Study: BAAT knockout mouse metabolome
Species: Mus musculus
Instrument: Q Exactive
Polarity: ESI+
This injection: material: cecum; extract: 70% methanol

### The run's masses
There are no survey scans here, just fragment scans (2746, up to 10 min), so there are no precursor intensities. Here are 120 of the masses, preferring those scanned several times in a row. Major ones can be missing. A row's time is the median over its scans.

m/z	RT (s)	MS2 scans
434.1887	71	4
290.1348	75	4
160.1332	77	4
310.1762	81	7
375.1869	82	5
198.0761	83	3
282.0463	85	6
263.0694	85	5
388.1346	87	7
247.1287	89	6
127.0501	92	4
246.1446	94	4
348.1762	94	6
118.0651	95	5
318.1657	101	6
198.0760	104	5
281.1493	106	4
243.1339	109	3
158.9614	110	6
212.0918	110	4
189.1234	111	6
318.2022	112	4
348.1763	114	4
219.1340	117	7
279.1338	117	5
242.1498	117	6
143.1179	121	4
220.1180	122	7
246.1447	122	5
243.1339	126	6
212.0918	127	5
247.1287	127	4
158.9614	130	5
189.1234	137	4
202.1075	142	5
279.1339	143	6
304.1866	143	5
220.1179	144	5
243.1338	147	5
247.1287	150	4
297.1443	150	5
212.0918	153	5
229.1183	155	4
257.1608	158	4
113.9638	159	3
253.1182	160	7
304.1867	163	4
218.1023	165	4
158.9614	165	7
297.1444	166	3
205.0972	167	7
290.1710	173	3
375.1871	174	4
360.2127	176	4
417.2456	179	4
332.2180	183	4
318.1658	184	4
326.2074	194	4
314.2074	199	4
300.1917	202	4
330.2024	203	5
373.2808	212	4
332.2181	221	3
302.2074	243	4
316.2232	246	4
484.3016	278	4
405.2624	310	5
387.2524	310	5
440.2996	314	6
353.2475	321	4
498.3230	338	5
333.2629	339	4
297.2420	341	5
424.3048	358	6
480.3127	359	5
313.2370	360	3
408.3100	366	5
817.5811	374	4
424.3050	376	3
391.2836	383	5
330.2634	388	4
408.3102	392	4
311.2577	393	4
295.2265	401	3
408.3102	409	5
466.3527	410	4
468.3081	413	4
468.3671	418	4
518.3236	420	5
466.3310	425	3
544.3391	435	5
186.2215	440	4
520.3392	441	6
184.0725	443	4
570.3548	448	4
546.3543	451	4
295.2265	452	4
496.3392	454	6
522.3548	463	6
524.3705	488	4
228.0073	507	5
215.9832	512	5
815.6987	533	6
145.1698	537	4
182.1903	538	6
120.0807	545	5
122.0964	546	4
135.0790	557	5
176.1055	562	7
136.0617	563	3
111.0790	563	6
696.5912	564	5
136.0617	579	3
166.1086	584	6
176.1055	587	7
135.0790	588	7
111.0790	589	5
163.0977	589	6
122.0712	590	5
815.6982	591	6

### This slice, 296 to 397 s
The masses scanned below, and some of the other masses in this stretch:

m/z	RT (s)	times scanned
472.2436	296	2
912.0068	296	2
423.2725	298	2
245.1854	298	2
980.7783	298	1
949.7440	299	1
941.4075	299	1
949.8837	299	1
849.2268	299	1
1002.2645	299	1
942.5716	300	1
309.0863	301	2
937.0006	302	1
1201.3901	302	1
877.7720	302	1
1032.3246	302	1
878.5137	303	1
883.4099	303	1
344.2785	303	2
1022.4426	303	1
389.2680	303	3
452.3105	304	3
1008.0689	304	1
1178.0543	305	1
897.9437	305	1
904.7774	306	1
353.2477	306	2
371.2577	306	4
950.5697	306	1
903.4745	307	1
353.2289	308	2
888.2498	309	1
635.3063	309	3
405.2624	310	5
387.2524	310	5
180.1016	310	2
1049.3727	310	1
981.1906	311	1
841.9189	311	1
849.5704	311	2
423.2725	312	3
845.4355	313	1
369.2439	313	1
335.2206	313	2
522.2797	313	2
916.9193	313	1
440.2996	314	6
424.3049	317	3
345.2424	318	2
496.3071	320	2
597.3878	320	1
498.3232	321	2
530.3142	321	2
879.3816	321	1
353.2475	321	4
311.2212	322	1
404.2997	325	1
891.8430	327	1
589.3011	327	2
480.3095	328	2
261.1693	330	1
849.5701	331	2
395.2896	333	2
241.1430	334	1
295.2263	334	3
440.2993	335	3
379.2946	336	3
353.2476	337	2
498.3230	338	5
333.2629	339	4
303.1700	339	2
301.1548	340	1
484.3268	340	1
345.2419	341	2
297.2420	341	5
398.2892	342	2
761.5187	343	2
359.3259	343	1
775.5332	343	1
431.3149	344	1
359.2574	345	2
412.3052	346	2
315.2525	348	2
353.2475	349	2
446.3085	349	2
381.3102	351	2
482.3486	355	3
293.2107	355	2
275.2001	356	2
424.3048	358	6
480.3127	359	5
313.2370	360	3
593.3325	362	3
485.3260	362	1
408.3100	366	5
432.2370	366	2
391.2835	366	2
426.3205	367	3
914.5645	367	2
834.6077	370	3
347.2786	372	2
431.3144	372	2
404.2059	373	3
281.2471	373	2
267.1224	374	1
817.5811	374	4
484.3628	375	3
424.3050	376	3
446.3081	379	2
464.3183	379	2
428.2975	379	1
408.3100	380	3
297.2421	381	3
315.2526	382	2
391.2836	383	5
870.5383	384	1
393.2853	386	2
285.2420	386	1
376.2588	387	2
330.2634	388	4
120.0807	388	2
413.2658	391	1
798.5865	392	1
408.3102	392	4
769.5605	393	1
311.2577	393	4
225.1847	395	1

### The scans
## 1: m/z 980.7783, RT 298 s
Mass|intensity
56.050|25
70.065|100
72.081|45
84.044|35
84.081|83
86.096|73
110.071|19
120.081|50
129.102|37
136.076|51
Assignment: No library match. No formula scored well. By mass alone: 136.076 C8H10NO+, 129.102 C6H13N2O+, 120.081 C8H10N+, 110.071 C5H8N3+, 86.096 C5H12N+, 84.081 C5H10N+, 84.044 C4H6NO+, 72.081 C4H10N+, 70.065 C4H8N+, 56.050 C3H6N+. Commonly read as 136.076 (tyrosine immonium), 120.081 (phenylalanine immonium), 110.071 (histidine immonium), though other structures fit.

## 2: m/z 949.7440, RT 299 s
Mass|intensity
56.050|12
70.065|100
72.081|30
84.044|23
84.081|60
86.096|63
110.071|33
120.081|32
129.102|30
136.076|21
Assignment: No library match. No formula scored well. By mass alone: 136.076 C8H10NO+, 129.102 C6H13N2O+, 120.081 C8H10N+, 110.071 C5H8N3+, 86.096 C5H12N+, 84.081 C5H10N+, 84.044 C4H6NO+, 72.081 C4H10N+, 70.065 C4H8N+, 56.050 C3H6N+. Commonly read as 136.076 (tyrosine immonium), 120.081 (phenylalanine immonium), 110.071 (histidine immonium), though other structures fit.

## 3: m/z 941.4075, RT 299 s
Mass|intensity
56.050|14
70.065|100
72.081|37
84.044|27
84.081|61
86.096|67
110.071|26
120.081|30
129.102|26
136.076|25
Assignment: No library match. No formula scored well. By mass alone: 136.076 C8H10NO+, 129.102 C6H13N2O+, 120.081 C8H10N+, 110.071 C5H8N3+, 86.096 C5H12N+, 84.081 C5H10N+, 84.044 C4H6NO+, 72.081 C4H10N+, 70.065 C4H8N+, 56.050 C3H6N+. Commonly read as 136.076 (tyrosine immonium), 120.081 (phenylalanine immonium), 110.071 (histidine immonium), though other structures fit.

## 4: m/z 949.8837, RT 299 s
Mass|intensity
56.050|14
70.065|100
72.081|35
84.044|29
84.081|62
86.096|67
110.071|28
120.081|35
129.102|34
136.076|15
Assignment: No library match. No formula scored well. By mass alone: 136.076 C8H10NO+, 129.102 C6H13N2O+, 120.081 C8H10N+, 110.071 C5H8N3+, 86.096 C5H12N+, 84.081 C5H10N+, 84.044 C4H6NO+, 72.081 C4H10N+, 70.065 C4H8N+, 56.050 C3H6N+. Commonly read as 136.076 (tyrosine immonium), 120.081 (phenylalanine immonium), 110.071 (histidine immonium), though other structures fit.

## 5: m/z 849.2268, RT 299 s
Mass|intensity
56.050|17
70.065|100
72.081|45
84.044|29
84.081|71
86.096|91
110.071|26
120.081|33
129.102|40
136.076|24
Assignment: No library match. No formula scored well. By mass alone: 136.076 C8H10NO+, 129.102 C6H13N2O+, 120.081 C8H10N+, 110.071 C5H8N3+, 86.096 C5H12N+, 84.081 C5H10N+, 84.044 C4H6NO+, 72.081 C4H10N+, 70.065 C4H8N+, 56.050 C3H6N+. Commonly read as 136.076 (tyrosine immonium), 120.081 (phenylalanine immonium), 110.071 (histidine immonium), though other structures fit.

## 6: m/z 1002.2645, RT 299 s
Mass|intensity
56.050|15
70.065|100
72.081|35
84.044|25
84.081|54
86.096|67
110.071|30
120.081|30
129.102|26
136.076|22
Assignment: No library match. No formula scored well. By mass alone: 136.076 C8H10NO+, 129.102 C6H13N2O+, 120.081 C8H10N+, 110.071 C5H8N3+, 86.096 C5H12N+, 84.081 C5H10N+, 84.044 C4H6NO+, 72.081 C4H10N+, 70.065 C4H8N+, 56.050 C3H6N+. Commonly read as 136.076 (tyrosine immonium), 120.081 (phenylalanine immonium), 110.071 (histidine immonium), though other structures fit.

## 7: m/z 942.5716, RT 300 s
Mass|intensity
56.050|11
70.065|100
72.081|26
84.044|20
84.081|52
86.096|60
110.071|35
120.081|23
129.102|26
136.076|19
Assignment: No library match. No formula scored well. By mass alone: 136.076 C8H10NO+, 129.102 C6H13N2O+, 120.081 C8H10N+, 110.071 C5H8N3+, 86.096 C5H12N+, 84.081 C5H10N+, 84.044 C4H6NO+, 72.081 C4H10N+, 70.065 C4H8N+, 56.050 C3H6N+. Commonly read as 136.076 (tyrosine immonium), 120.081 (phenylalanine immonium), 110.071 (histidine immonium), though other structures fit.

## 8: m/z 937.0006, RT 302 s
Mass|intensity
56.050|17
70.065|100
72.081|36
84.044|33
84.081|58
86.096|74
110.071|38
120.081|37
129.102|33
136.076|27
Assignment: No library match. No formula scored well. By mass alone: 136.076 C8H10NO+, 129.102 C6H13N2O+, 120.081 C8H10N+, 110.071 C5H8N3+, 86.096 C5H12N+, 84.081 C5H10N+, 84.044 C4H6NO+, 72.081 C4H10N+, 70.065 C4H8N+, 56.050 C3H6N+. Commonly read as 136.076 (tyrosine immonium), 120.081 (phenylalanine immonium), 110.071 (histidine immonium), though other structures fit.

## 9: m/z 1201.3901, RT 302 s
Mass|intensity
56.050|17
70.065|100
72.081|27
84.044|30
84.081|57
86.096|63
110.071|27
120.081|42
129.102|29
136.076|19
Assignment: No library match. No formula scored well. By mass alone: 136.076 C8H10NO+, 129.102 C6H13N2O+, 120.081 C8H10N+, 110.071 C5H8N3+, 86.096 C5H12N+, 84.081 C5H10N+, 84.044 C4H6NO+, 72.081 C4H10N+, 70.065 C4H8N+, 56.050 C3H6N+. Commonly read as 136.076 (tyrosine immonium), 120.081 (phenylalanine immonium), 110.071 (histidine immonium), though other structures fit.

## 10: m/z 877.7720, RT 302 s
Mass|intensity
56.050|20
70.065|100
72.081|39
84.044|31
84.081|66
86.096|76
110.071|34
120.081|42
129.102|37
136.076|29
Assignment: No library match. No formula scored well. By mass alone: 136.076 C8H10NO+, 129.102 C6H13N2O+, 120.081 C8H10N+, 110.071 C5H8N3+, 86.096 C5H12N+, 84.081 C5H10N+, 84.044 C4H6NO+, 72.081 C4H10N+, 70.065 C4H8N+, 56.050 C3H6N+. Commonly read as 136.076 (tyrosine immonium), 120.081 (phenylalanine immonium), 110.071 (histidine immonium), though other structures fit.

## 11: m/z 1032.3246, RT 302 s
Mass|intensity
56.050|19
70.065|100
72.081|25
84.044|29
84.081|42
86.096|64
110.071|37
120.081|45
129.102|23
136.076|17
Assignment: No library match. No formula scored well. By mass alone: 136.076 C8H10NO+, 129.102 C6H13N2O+, 120.081 C8H10N+, 110.071 C5H8N3+, 86.096 C5H12N+, 84.081 C5H10N+, 84.044 C4H6NO+, 72.081 C4H10N+, 70.065 C4H8N+, 56.050 C3H6N+. Commonly read as 136.076 (tyrosine immonium), 120.081 (phenylalanine immonium), 110.071 (histidine immonium), though other structures fit.

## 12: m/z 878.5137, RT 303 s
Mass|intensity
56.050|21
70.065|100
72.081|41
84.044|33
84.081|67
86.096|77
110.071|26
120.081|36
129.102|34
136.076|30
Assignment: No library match. No formula scored well. By mass alone: 136.076 C8H10NO+, 129.102 C6H13N2O+, 120.081 C8H10N+, 110.071 C5H8N3+, 86.096 C5H12N+, 84.081 C5H10N+, 84.044 C4H6NO+, 72.081 C4H10N+, 70.065 C4H8N+, 56.050 C3H6N+. Commonly read as 136.076 (tyrosine immonium), 120.081 (phenylalanine immonium), 110.071 (histidine immonium), though other structures fit.

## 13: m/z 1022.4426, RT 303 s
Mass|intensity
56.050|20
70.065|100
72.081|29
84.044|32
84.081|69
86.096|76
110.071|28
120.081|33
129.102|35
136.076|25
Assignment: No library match. No formula scored well. By mass alone: 136.076 C8H10NO+, 129.102 C6H13N2O+, 120.081 C8H10N+, 110.071 C5H8N3+, 86.096 C5H12N+, 84.081 C5H10N+, 84.044 C4H6NO+, 72.081 C4H10N+, 70.065 C4H8N+, 56.050 C3H6N+. Commonly read as 136.076 (tyrosine immonium), 120.081 (phenylalanine immonium), 110.071 (histidine immonium), though other structures fit.

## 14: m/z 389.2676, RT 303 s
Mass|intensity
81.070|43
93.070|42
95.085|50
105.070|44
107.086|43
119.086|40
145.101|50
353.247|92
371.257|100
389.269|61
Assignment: Composition C24H37O4+; not identified further. Estimated probability 1.00. Likely class: Steroids and steroid derivatives.
Peaks: 81.070 C6H9+; 93.070 C7H9+; 95.085 C7H11+; 105.070 C8H9+; 107.086 C8H11+; 119.086 C9H11+; 145.101 C11H13+; 353.247 C24H33O2+; 371.257 C24H35O3+; 389.269 C24H37O4+ (precursor)

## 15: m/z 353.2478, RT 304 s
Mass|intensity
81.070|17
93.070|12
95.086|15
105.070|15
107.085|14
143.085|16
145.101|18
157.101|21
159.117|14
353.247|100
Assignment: Tentative composition C24H33O2+. Possibly formed in the source. Estimated probability 0.87.
Peaks: 81.070 C6H9+; 93.070 C7H9+; 95.086 C7H11+; 105.070 C8H9+; 107.085 C8H11+; 143.085 C11H11+; 145.101 C11H13+; 157.101 C12H13+; 159.117 C12H15+; 353.247 C24H33O2+ (precursor)

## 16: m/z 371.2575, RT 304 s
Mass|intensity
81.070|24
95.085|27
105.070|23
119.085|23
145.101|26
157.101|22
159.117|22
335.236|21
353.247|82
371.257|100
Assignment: Composition C24H35O3+; not identified further. Estimated probability 1.00. Likely class: Steroids and steroid derivatives.
Peaks: 81.070 C6H9+; 95.085 C7H11+; 105.070 C8H9+; 119.085 C9H11+; 145.101 C11H13+; 157.101 C12H13+; 159.117 C12H15+; 335.236 C24H31O+; 353.247 C24H33O2+; 371.257 C24H35O3+ (precursor)

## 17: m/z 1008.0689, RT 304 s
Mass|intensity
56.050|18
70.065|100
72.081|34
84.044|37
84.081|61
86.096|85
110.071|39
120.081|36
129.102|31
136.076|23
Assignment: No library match. No formula scored well. By mass alone: 136.076 C8H10NO+, 129.102 C6H13N2O+, 120.081 C8H10N+, 110.071 C5H8N3+, 86.096 C5H12N+, 84.081 C5H10N+, 84.044 C4H6NO+, 72.081 C4H10N+, 70.065 C4H8N+, 56.050 C3H6N+. Commonly read as 136.076 (tyrosine immonium), 120.081 (phenylalanine immonium), 110.071 (histidine immonium), though other structures fit.

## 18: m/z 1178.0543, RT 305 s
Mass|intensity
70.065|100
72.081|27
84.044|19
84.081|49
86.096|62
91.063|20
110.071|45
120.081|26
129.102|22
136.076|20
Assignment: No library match. No formula scored well. By mass alone: 136.076 C8H10NO+, 129.102 C6H13N2O+, 120.081 C8H10N+, 110.071 C5H8N3+, 86.096 C5H12N+, 84.081 C5H10N+, 84.044 C4H6NO+, 72.081 C4H10N+, 70.065 C4H8N+. Commonly read as 136.076 (tyrosine immonium), 120.081 (phenylalanine immonium), 110.071 (histidine immonium), though other structures fit.

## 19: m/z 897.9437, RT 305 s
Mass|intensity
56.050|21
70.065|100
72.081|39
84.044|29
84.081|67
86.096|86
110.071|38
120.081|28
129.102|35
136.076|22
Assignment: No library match. No formula scored well. By mass alone: 136.076 C8H10NO+, 129.102 C6H13N2O+, 120.081 C8H10N+, 110.071 C5H8N3+, 86.096 C5H12N+, 84.081 C5H10N+, 84.044 C4H6NO+, 72.081 C4H10N+, 70.065 C4H8N+, 56.050 C3H6N+. Commonly read as 136.076 (tyrosine immonium), 120.081 (phenylalanine immonium), 110.071 (histidine immonium), though other structures fit.

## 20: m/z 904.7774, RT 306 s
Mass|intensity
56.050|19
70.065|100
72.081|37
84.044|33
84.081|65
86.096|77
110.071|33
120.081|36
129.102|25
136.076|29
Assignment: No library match. No formula scored well. By mass alone: 136.076 C8H10NO+, 129.102 C6H13N2O+, 120.081 C8H10N+, 110.071 C5H8N3+, 86.096 C5H12N+, 84.081 C5H10N+, 84.044 C4H6NO+, 72.081 C4H10N+, 70.065 C4H8N+, 56.050 C3H6N+. Commonly read as 136.076 (tyrosine immonium), 120.081 (phenylalanine immonium), 110.071 (histidine immonium), though other structures fit.

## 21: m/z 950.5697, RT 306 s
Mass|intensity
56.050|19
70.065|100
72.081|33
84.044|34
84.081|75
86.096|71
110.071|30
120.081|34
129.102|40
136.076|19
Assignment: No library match. No formula scored well. By mass alone: 136.076 C8H10NO+, 129.102 C6H13N2O+, 120.081 C8H10N+, 110.071 C5H8N3+, 86.096 C5H12N+, 84.081 C5H10N+, 84.044 C4H6NO+, 72.081 C4H10N+, 70.065 C4H8N+, 56.050 C3H6N+. Commonly read as 136.076 (tyrosine immonium), 120.081 (phenylalanine immonium), 110.071 (histidine immonium), though other structures fit.

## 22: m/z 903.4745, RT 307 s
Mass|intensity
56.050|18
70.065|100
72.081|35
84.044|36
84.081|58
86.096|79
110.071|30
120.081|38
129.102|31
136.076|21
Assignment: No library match. No formula scored well. By mass alone: 136.076 C8H10NO+, 129.102 C6H13N2O+, 120.081 C8H10N+, 110.071 C5H8N3+, 86.096 C5H12N+, 84.081 C5H10N+, 84.044 C4H6NO+, 72.081 C4H10N+, 70.065 C4H8N+, 56.050 C3H6N+. Commonly read as 136.076 (tyrosine immonium), 120.081 (phenylalanine immonium), 110.071 (histidine immonium), though other structures fit.

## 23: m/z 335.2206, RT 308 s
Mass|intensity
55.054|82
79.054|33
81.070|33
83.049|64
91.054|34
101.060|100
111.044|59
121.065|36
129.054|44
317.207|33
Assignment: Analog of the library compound (CCC=CCC(O)C=CC1C(O)CC2OC(=CCCCC(=O)O)CC21); mass difference -15.9949, -O. Likely C20H30O4, observed as [M+H]+. The link is tentative.
Peaks: 55.054 C4H7+; 79.054 C6H7+; 81.070 C6H9+; 83.049 C5H7O+; 91.054 C7H7+; 101.060 C5H9O2+; 111.044 C6H7O2+; 121.065 C8H9O+; 129.054 C6H9O3+

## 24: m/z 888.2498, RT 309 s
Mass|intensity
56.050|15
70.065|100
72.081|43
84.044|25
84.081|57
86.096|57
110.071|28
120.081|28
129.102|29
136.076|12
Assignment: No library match. No formula scored well. By mass alone: 136.076 C8H10NO+, 129.102 C6H13N2O+, 120.081 C8H10N+, 110.071 C5H8N3+, 86.096 C5H12N+, 84.081 C5H10N+, 84.044 C4H6NO+, 72.081 C4H10N+, 70.065 C4H8N+, 56.050 C3H6N+. Commonly read as 120.081 (phenylalanine immonium), 110.071 (histidine immonium), 86.096 (leucine or isoleucine immonium), though other structures fit.

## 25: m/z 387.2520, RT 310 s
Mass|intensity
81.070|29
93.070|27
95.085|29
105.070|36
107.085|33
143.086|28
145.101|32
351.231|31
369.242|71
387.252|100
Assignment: [M+H]+, C24H34O4, CC12CCC(O)CC1CCC1C2CCC2(C)C(c3ccc(=O)oc3)CCC12O, Bufalin [level 2].
Peaks: 81.070 C6H9+; 93.070 C7H9+; 95.085 C7H11+; 105.070 C8H9+; 107.085 C8H11+; 143.086 C11H11+; 145.101 C11H13+; 351.231 C24H31O2+; 369.242 C24H33O3+; 387.252 C24H35O4+ (precursor)

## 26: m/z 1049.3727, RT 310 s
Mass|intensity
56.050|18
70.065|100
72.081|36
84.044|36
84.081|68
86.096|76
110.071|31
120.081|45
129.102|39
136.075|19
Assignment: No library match. No formula scored well. By mass alone: 136.075 C8H10NO+, 129.102 C6H13N2O+, 120.081 C8H10N+, 110.071 C5H8N3+, 86.096 C5H12N+, 84.081 C5H10N+, 84.044 C4H6NO+, 72.081 C4H10N+, 70.065 C4H8N+, 56.050 C3H6N+. Commonly read as 136.075 (tyrosine immonium), 120.081 (phenylalanine immonium), 110.071 (histidine immonium), though other structures fit.

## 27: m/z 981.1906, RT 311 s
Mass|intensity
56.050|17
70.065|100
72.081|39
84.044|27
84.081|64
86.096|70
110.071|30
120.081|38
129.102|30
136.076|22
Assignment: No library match. No formula scored well. By mass alone: 136.076 C8H10NO+, 129.102 C6H13N2O+, 120.081 C8H10N+, 110.071 C5H8N3+, 86.096 C5H12N+, 84.081 C5H10N+, 84.044 C4H6NO+, 72.081 C4H10N+, 70.065 C4H8N+, 56.050 C3H6N+. Commonly read as 136.076 (tyrosine immonium), 120.081 (phenylalanine immonium), 110.071 (histidine immonium), though other structures fit.

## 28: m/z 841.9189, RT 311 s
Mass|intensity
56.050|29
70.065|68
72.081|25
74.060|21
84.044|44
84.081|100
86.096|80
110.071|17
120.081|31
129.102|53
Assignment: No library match. No formula scored well. By mass alone: 129.102 C6H13N2O+, 120.081 C8H10N+, 110.071 C5H8N3+, 86.096 C5H12N+, 84.081 C5H10N+, 84.044 C4H6NO+, 74.060 C3H8NO+, 72.081 C4H10N+, 70.065 C4H8N+, 56.050 C3H6N+. Commonly read as 120.081 (phenylalanine immonium), 110.071 (histidine immonium), 86.096 (leucine or isoleucine immonium), though other structures fit.

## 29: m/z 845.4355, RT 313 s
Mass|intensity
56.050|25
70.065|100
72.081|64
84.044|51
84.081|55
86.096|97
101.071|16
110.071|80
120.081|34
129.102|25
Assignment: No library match. No formula scored well. By mass alone: 129.102 C6H13N2O+, 120.081 C8H10N+, 110.071 C5H8N3+, 101.071 C4H9N2O+, 86.096 C5H12N+, 84.081 C5H10N+, 84.044 C4H6NO+, 72.081 C4H10N+, 70.065 C4H8N+, 56.050 C3H6N+. Commonly read as 120.081 (phenylalanine immonium), 110.071 (histidine immonium), 86.096 (leucine or isoleucine immonium), though other structures fit.

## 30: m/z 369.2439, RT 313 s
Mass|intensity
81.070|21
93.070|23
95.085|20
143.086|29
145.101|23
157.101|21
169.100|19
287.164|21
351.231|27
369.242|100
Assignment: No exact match. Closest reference: cholic acid, CC(CCC(=O)O)C1CCC2C3C(O)CC4CC(O)CCC4(C)C3CC(O)C12C ([M+H-2H2O]+ 373.2737), shifted by -4.0313 (-H4). Ion formula C24H33O3+. The scaffold is a hypothesis.
Peaks: 81.070 C6H9+; 93.070 C7H9+; 95.085 C7H11+; 143.086 C11H11+; 145.101 C11H13+; 157.101 C12H13+; 169.100 C13H13+; 369.242 C24H33O3+ (precursor)

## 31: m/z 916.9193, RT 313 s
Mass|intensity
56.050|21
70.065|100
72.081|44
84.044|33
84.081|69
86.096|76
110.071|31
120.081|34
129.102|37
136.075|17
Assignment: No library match. No formula scored well. By mass alone: 136.075 C8H10NO+, 129.102 C6H13N2O+, 120.081 C8H10N+, 110.071 C5H8N3+, 86.096 C5H12N+, 84.081 C5H10N+, 84.044 C4H6NO+, 72.081 C4H10N+, 70.065 C4H8N+, 56.050 C3H6N+. Commonly read as 136.075 (tyrosine immonium), 120.081 (phenylalanine immonium), 110.071 (histidine immonium), though other structures fit.

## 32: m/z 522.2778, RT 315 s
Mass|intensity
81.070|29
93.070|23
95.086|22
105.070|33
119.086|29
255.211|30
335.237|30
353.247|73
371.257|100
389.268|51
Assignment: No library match. Formula candidates: C30H40N3O3S+, score 0.43. By mass alone: 119.086 C9H11+, 105.070 C8H9+, 95.086 C7H11+, 93.070 C7H9+, 81.070 C6H9+.

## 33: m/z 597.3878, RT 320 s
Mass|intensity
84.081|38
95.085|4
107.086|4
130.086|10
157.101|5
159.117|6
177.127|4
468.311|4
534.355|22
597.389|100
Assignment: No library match. No formula scored well. By mass alone: 159.117 C12H15+, 157.101 C12H13+, 130.086 C6H12NO2+, 107.086 C8H11+, 95.085 C7H11+, 84.081 C5H10N+. Commonly read as 84.081 (lysine or pipecolate immonium), though other structures fit.

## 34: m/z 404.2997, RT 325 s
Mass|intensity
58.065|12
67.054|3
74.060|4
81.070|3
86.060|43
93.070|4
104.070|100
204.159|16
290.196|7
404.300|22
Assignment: Tentative composition C21H42NO6+. This scan alone may not settle the call. Estimated probability 0.86.
Peaks: 58.065 C3H8N+; 86.060 C4H8NO+; 104.070 C4H10NO2+; 204.159 C10H22NO3+; 290.196 C14H28NO5+; 404.300 C21H42NO6+ (precursor)

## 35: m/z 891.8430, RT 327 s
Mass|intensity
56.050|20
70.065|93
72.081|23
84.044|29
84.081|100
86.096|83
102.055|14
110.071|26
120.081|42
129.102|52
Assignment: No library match. No formula scored well. By mass alone: 129.102 C6H13N2O+, 120.081 C8H10N+, 110.071 C5H8N3+, 102.055 C4H8NO2+, 86.096 C5H12N+, 84.081 C5H10N+, 84.044 C4H6NO+, 72.081 C4H10N+, 70.065 C4H8N+, 56.050 C3H6N+. Commonly read as 120.081 (phenylalanine immonium), 110.071 (histidine immonium), 86.096 (leucine or isoleucine immonium), though other structures fit.

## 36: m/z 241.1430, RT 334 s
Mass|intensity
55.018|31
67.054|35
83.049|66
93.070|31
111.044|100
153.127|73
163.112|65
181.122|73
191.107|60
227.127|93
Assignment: Likely formula C13H20O4 ([M+H]+, ion C13H21O4+). Estimated probability 0.71.
Peaks: 55.018 C3H3O+; 67.054 C5H7+; 83.049 C5H7O+; 93.070 C7H9+; 111.044 C6H7O2+; 153.127 C10H17O+; 163.112 C11H15O+; 181.122 C11H17O2+; 191.107 C12H15O2+; 227.127 C12H19O4+
Candidates for C13H20O4 [M+H]+, with the chance of each: methyl 7-(3-hydroxy-5-oxocyclopenten-1-yl)heptanoate, COC(=O)CCCCCCC1=CC(O)CC1=O, p=0.09; methyl 7-(2,5-dioxocyclopentyl)heptanoate, COC(=O)CCCCCCC1C(=O)CCC1=O, p=0.09; methyl 7-(2-methyl-5-oxo-2H-furan-4-yl)heptanoate, COC(=O)CCCCCCC1=CC(C)OC1=O, p=0.04; methyl 7-(4-hydroxy-5-oxocyclopenten-1-yl)heptanoate, COC(=O)CCCCCCC1=CCC(O)C1=O, p=0.04; other, p=0.74

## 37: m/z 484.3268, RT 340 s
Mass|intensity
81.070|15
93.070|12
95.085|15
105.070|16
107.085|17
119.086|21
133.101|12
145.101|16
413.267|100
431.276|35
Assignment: Likely formula C26H42O7 ([M+NH4]+, ion C26H46NO7+).

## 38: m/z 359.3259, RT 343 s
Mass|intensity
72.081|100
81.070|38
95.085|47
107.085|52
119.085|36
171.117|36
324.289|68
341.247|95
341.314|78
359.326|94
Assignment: Likely formula C20H42N2O3 ([M+H]+, ion C20H43N2O3+). This scan alone may not settle the call. Estimated probability 0.89.
Peaks: 72.081 C4H10N+; 81.070 C6H9+; 95.085 C7H11+; 107.085 C8H11+; 119.085 C9H11+; 171.117 C13H15+; 324.289 C20H38NO2+; 359.326 C20H43N2O3+ (precursor)
Candidates for C20H42N2O3 [M+H]+, with the chance of each: NCCCCNC(=O)CCCCCCCCC(O)CCCCCCO (in silico), p=0.07; NCCCCNC(=O)CCCCCCCC(O)CCCCCCCO (in silico), p=0.06; other, p=0.87

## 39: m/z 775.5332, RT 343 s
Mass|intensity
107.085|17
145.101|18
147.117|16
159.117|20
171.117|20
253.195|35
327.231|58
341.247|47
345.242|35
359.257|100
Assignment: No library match. No formula scored well. By mass alone: 171.117 C13H15+, 159.117 C12H15+, 147.117 C11H15+, 145.101 C11H13+, 107.085 C8H11+.

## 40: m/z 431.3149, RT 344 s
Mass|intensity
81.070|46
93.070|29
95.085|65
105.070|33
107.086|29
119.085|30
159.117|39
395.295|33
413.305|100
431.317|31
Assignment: [M+H-2H2O]+ of C27H46O6; probably CC(CCCC(CO)C(=O)O)C1CCC2C3C(O)CC4CC(O)CCC4(C)C3CC(O)C12C or a near isomer. Estimated probability 0.89. Likely class: Steroids and steroid derivatives.
Peaks: 81.070 C6H9+; 93.070 C7H9+; 95.085 C7H11+; 105.070 C8H9+; 107.086 C8H11+; 119.085 C9H11+; 159.117 C12H15+; 395.295 C27H39O2+; 413.305 C27H41O3+; 431.317 C27H43O4+ (precursor)
Candidates for C27H46O6 [M+H-2H2O]+, with the chance of each: CC(CCCC(CO)C(=O)O)C1CCC2C3C(O)CC4CC(O)CCC4(C)C3CC(O)C12C, p=0.31; CC(CCC(O)C(C)C(=O)O)C1CCC2C3C(O)CC4CC(O)CCC4(C)C3CC(O)C12C, p=0.07; CC(CC(O)CC(C)C1CCC2C3C(O)CC4CC(O)CCC4(C)C3CC(O)C12C)C(=O)O, p=0.04; other, p=0.58

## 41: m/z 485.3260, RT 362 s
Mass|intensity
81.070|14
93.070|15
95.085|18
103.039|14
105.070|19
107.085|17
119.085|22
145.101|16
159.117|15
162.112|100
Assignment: Composition C30H45O5+; not identified further. Estimated probability 1.00.
Peaks: 81.070 C6H9+; 93.070 C7H9+; 95.085 C7H11+; 103.039 C4H7O3+; 105.070 C8H9+; 107.085 C8H11+; 119.085 C9H11+; 145.101 C11H13+; 159.117 C12H15+

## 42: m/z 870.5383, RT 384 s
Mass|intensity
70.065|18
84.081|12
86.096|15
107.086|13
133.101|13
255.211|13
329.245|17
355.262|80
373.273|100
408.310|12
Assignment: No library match. No formula scored well. By mass alone: 133.101 C10H13+, 107.086 C8H11+, 86.096 C5H12N+, 84.081 C5H10N+, 70.065 C4H8N+. Commonly read as 86.096 (leucine or isoleucine immonium), 70.065 (proline immonium), though other structures fit.

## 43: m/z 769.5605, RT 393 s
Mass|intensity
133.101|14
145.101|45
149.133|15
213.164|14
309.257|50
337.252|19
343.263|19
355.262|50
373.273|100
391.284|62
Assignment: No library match. No formula scored well. By mass alone: 149.133 C11H17+, 145.101 C11H13+, 133.101 C10H13+.

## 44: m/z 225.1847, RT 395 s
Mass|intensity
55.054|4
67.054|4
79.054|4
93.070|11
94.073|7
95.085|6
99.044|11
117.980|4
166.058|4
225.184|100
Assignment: Tentative composition C14H25O2+. Estimated probability 0.68.
Peaks: 55.054 C4H7+; 67.054 C5H7+; 79.054 C6H7+; 93.070 C7H9+; 95.085 C7H11+; 99.044 C5H7O2+; 225.184 C14H25O2+ (precursor)

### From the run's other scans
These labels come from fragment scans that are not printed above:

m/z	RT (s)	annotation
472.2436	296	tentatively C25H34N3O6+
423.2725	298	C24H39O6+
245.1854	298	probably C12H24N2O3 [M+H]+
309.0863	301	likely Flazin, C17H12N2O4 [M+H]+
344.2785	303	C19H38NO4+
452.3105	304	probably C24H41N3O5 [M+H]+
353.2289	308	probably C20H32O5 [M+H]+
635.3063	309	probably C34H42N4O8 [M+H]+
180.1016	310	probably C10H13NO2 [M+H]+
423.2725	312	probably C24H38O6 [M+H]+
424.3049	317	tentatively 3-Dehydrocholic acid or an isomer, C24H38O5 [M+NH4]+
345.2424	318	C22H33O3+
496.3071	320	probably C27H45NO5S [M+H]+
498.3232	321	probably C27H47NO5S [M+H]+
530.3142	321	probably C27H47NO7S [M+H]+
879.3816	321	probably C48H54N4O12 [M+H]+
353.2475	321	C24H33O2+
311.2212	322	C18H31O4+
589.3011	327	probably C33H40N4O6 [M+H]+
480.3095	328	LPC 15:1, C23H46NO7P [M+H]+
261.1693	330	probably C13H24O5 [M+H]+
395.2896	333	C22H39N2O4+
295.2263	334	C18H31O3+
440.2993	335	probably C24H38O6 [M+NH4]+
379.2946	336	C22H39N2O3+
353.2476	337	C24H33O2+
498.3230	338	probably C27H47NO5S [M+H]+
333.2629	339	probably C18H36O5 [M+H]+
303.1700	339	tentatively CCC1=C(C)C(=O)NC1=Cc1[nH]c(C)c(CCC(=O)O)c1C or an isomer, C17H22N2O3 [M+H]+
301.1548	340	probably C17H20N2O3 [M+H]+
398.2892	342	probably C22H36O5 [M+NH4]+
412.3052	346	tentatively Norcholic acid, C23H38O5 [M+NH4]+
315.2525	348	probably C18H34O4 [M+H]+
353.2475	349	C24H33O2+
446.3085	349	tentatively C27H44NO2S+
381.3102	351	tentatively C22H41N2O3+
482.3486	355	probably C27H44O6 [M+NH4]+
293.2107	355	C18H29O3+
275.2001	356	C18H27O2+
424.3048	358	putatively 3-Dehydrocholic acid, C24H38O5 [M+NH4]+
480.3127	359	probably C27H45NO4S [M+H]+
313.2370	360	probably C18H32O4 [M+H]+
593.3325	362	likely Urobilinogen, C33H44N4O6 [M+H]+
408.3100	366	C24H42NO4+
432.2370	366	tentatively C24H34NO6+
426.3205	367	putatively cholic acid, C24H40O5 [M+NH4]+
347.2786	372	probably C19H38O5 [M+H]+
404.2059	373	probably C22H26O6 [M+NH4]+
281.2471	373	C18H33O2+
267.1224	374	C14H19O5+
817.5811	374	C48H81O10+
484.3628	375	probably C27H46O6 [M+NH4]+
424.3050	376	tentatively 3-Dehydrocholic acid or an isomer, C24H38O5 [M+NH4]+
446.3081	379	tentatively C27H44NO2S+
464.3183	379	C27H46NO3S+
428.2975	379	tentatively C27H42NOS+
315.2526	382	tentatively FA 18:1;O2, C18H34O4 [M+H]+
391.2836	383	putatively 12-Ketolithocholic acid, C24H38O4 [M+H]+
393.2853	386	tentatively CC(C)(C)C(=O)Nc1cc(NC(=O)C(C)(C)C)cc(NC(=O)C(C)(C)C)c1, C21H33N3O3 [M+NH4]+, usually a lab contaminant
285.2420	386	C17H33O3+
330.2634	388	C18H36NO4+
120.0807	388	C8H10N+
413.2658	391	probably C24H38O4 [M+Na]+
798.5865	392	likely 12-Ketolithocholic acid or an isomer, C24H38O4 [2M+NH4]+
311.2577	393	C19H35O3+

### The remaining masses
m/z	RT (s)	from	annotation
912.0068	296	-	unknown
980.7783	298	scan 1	unknown
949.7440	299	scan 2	unknown
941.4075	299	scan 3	unknown
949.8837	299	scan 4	unknown
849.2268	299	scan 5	unknown
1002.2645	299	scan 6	unknown
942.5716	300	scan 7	unknown
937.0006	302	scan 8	unknown
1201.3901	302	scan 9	unknown
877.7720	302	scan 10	unknown
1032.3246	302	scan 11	unknown
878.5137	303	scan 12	unknown
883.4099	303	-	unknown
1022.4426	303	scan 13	unknown
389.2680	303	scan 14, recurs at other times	C24H37O4+ (perhaps background, or a peak's tail)
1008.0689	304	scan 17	unknown
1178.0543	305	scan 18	unknown
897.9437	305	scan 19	unknown
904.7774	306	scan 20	unknown
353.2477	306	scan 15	tentatively C24H33O2+
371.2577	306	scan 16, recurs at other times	C24H35O3+ (perhaps background, or a peak's tail)
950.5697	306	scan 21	unknown
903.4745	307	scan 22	unknown
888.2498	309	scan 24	unknown
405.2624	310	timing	probably [M+H-H2O]+ of the molecule that gives 423.2725 (C24H38O6)
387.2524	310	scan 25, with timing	putatively Bufalin, C24H34O4 [M+H]+, though it may just be [M+H-2H2O]+ of the molecule that gives 423.2725 (C24H38O6)
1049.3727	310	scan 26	unknown
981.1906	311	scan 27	unknown
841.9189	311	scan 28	unknown
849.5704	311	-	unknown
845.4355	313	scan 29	unknown
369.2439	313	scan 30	C24H33O3+
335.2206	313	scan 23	probably C20H30O4 [M+H]+
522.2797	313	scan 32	unknown
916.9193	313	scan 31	unknown
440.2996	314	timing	probably [M+NH4]+ of the molecule that gives 423.2725 (C24H38O6)
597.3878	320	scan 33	unknown
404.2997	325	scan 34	tentatively C21H42NO6+
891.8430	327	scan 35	unknown
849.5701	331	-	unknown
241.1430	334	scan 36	probably C13H20O4 [M+H]+
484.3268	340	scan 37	probably C26H42O7 [M+NH4]+
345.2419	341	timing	probably [M+H-2H2O]+ of the molecule that gives 398.2892 (C22H36O5)
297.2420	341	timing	probably [M+H-2H2O]+ of the molecule that gives 333.2629 (C18H36O5)
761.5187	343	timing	probably [2M+H]+ of the molecule that gives 398.2892 (C22H36O5)
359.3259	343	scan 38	probably C20H42N2O3 [M+H]+
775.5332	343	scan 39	unknown
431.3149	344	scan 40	likely CC(CCCC(CO)C(=O)O)C1CCC2C3C(O)CC4CC(O)CCC4(C)C3CC(O)C12C or an isomer, C27H46O6 [M+H-2H2O]+
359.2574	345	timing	probably [M+H-2H2O]+ of the molecule that gives 412.3052 (tentatively Norcholic acid)
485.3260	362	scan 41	C30H45O5+
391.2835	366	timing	probably [M+H-H2O]+ of the molecule that gives 426.3205 (putatively cholic acid)
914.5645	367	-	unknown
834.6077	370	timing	probably [2M+NH4]+ of the molecule that gives 426.3205 (putatively cholic acid)
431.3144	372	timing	probably [M+H-2H2O]+ of the molecule that gives 484.3628 (C27H46O6)
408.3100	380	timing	probably [M+NH4]+ of the molecule that gives 391.2836 (putatively 12-Ketolithocholic acid)
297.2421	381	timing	probably [M+H-H2O]+ of the molecule that gives 315.2526 (tentatively FA 18:1;O2)
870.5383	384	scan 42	unknown
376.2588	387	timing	probably [M+H]+ of the molecule that gives 393.2853 (C21H33N3O3), usually a lab contaminant
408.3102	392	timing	probably [M+NH4]+ of the molecule that gives 798.5865 (likely 12-Ketolithocholic acid or an isomer)
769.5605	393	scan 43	unknown
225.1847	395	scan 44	tentatively C14H25O2+

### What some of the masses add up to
- At 312 s, 3 masses probably come from one molecule, C24H38O6: 423.2725 [M+H]+, 440.2996 [M+NH4]+ and 405.2624 [M+H-H2O]+.
- At 339 s, 2 masses probably come from one molecule, C18H36O5: 333.2629 [M+H]+ and 297.2420 [M+H-2H2O]+.
- At 342 s, 3 masses probably come from one molecule, C22H36O5: 398.2892 [M+NH4]+, 345.2419 [M+H-2H2O]+ and 761.5187 [2M+H]+.
- At 346 s, 2 masses probably come from one molecule, tentatively Norcholic acid (C23H38O5): 412.3052 [M+NH4]+ and 359.2574 [M+H-2H2O]+.
- At 367 s, 3 masses probably come from one molecule, putatively cholic acid (C24H40O5): 426.3205 [M+NH4]+, 391.2835 [M+H-H2O]+ and 834.6077 [2M+NH4]+.
- At 375 s, 2 masses probably come from one molecule, C27H46O6: 484.3628 [M+NH4]+ and 431.3144 [M+H-2H2O]+.
- At 382 s, 2 masses probably come from one molecule, tentatively FA 18:1;O2 (C18H34O4): 315.2526 [M+H]+ and 297.2421 [M+H-H2O]+.
- At 383 s, 2 masses probably come from one molecule, putatively 12-Ketolithocholic acid (C24H38O4): 391.2836 [M+H]+ and 408.3100 [M+NH4]+.
- At 386 s, 2 masses probably come from one molecule, tentatively CC(C)(C)C(=O)Nc1cc(NC(=O)C(C)(C)C)cc(NC(=O)C(C)(C)C)c1 (C21H33N3O3), usually a lab contaminant: 393.2853 [M+NH4]+ and 376.2588 [M+H]+.
- At 392 s, 2 masses probably come from one molecule, likely 12-Ketolithocholic acid or an isomer (C24H38O4): 798.5865 [2M+NH4]+ and 408.3102 [M+NH4]+.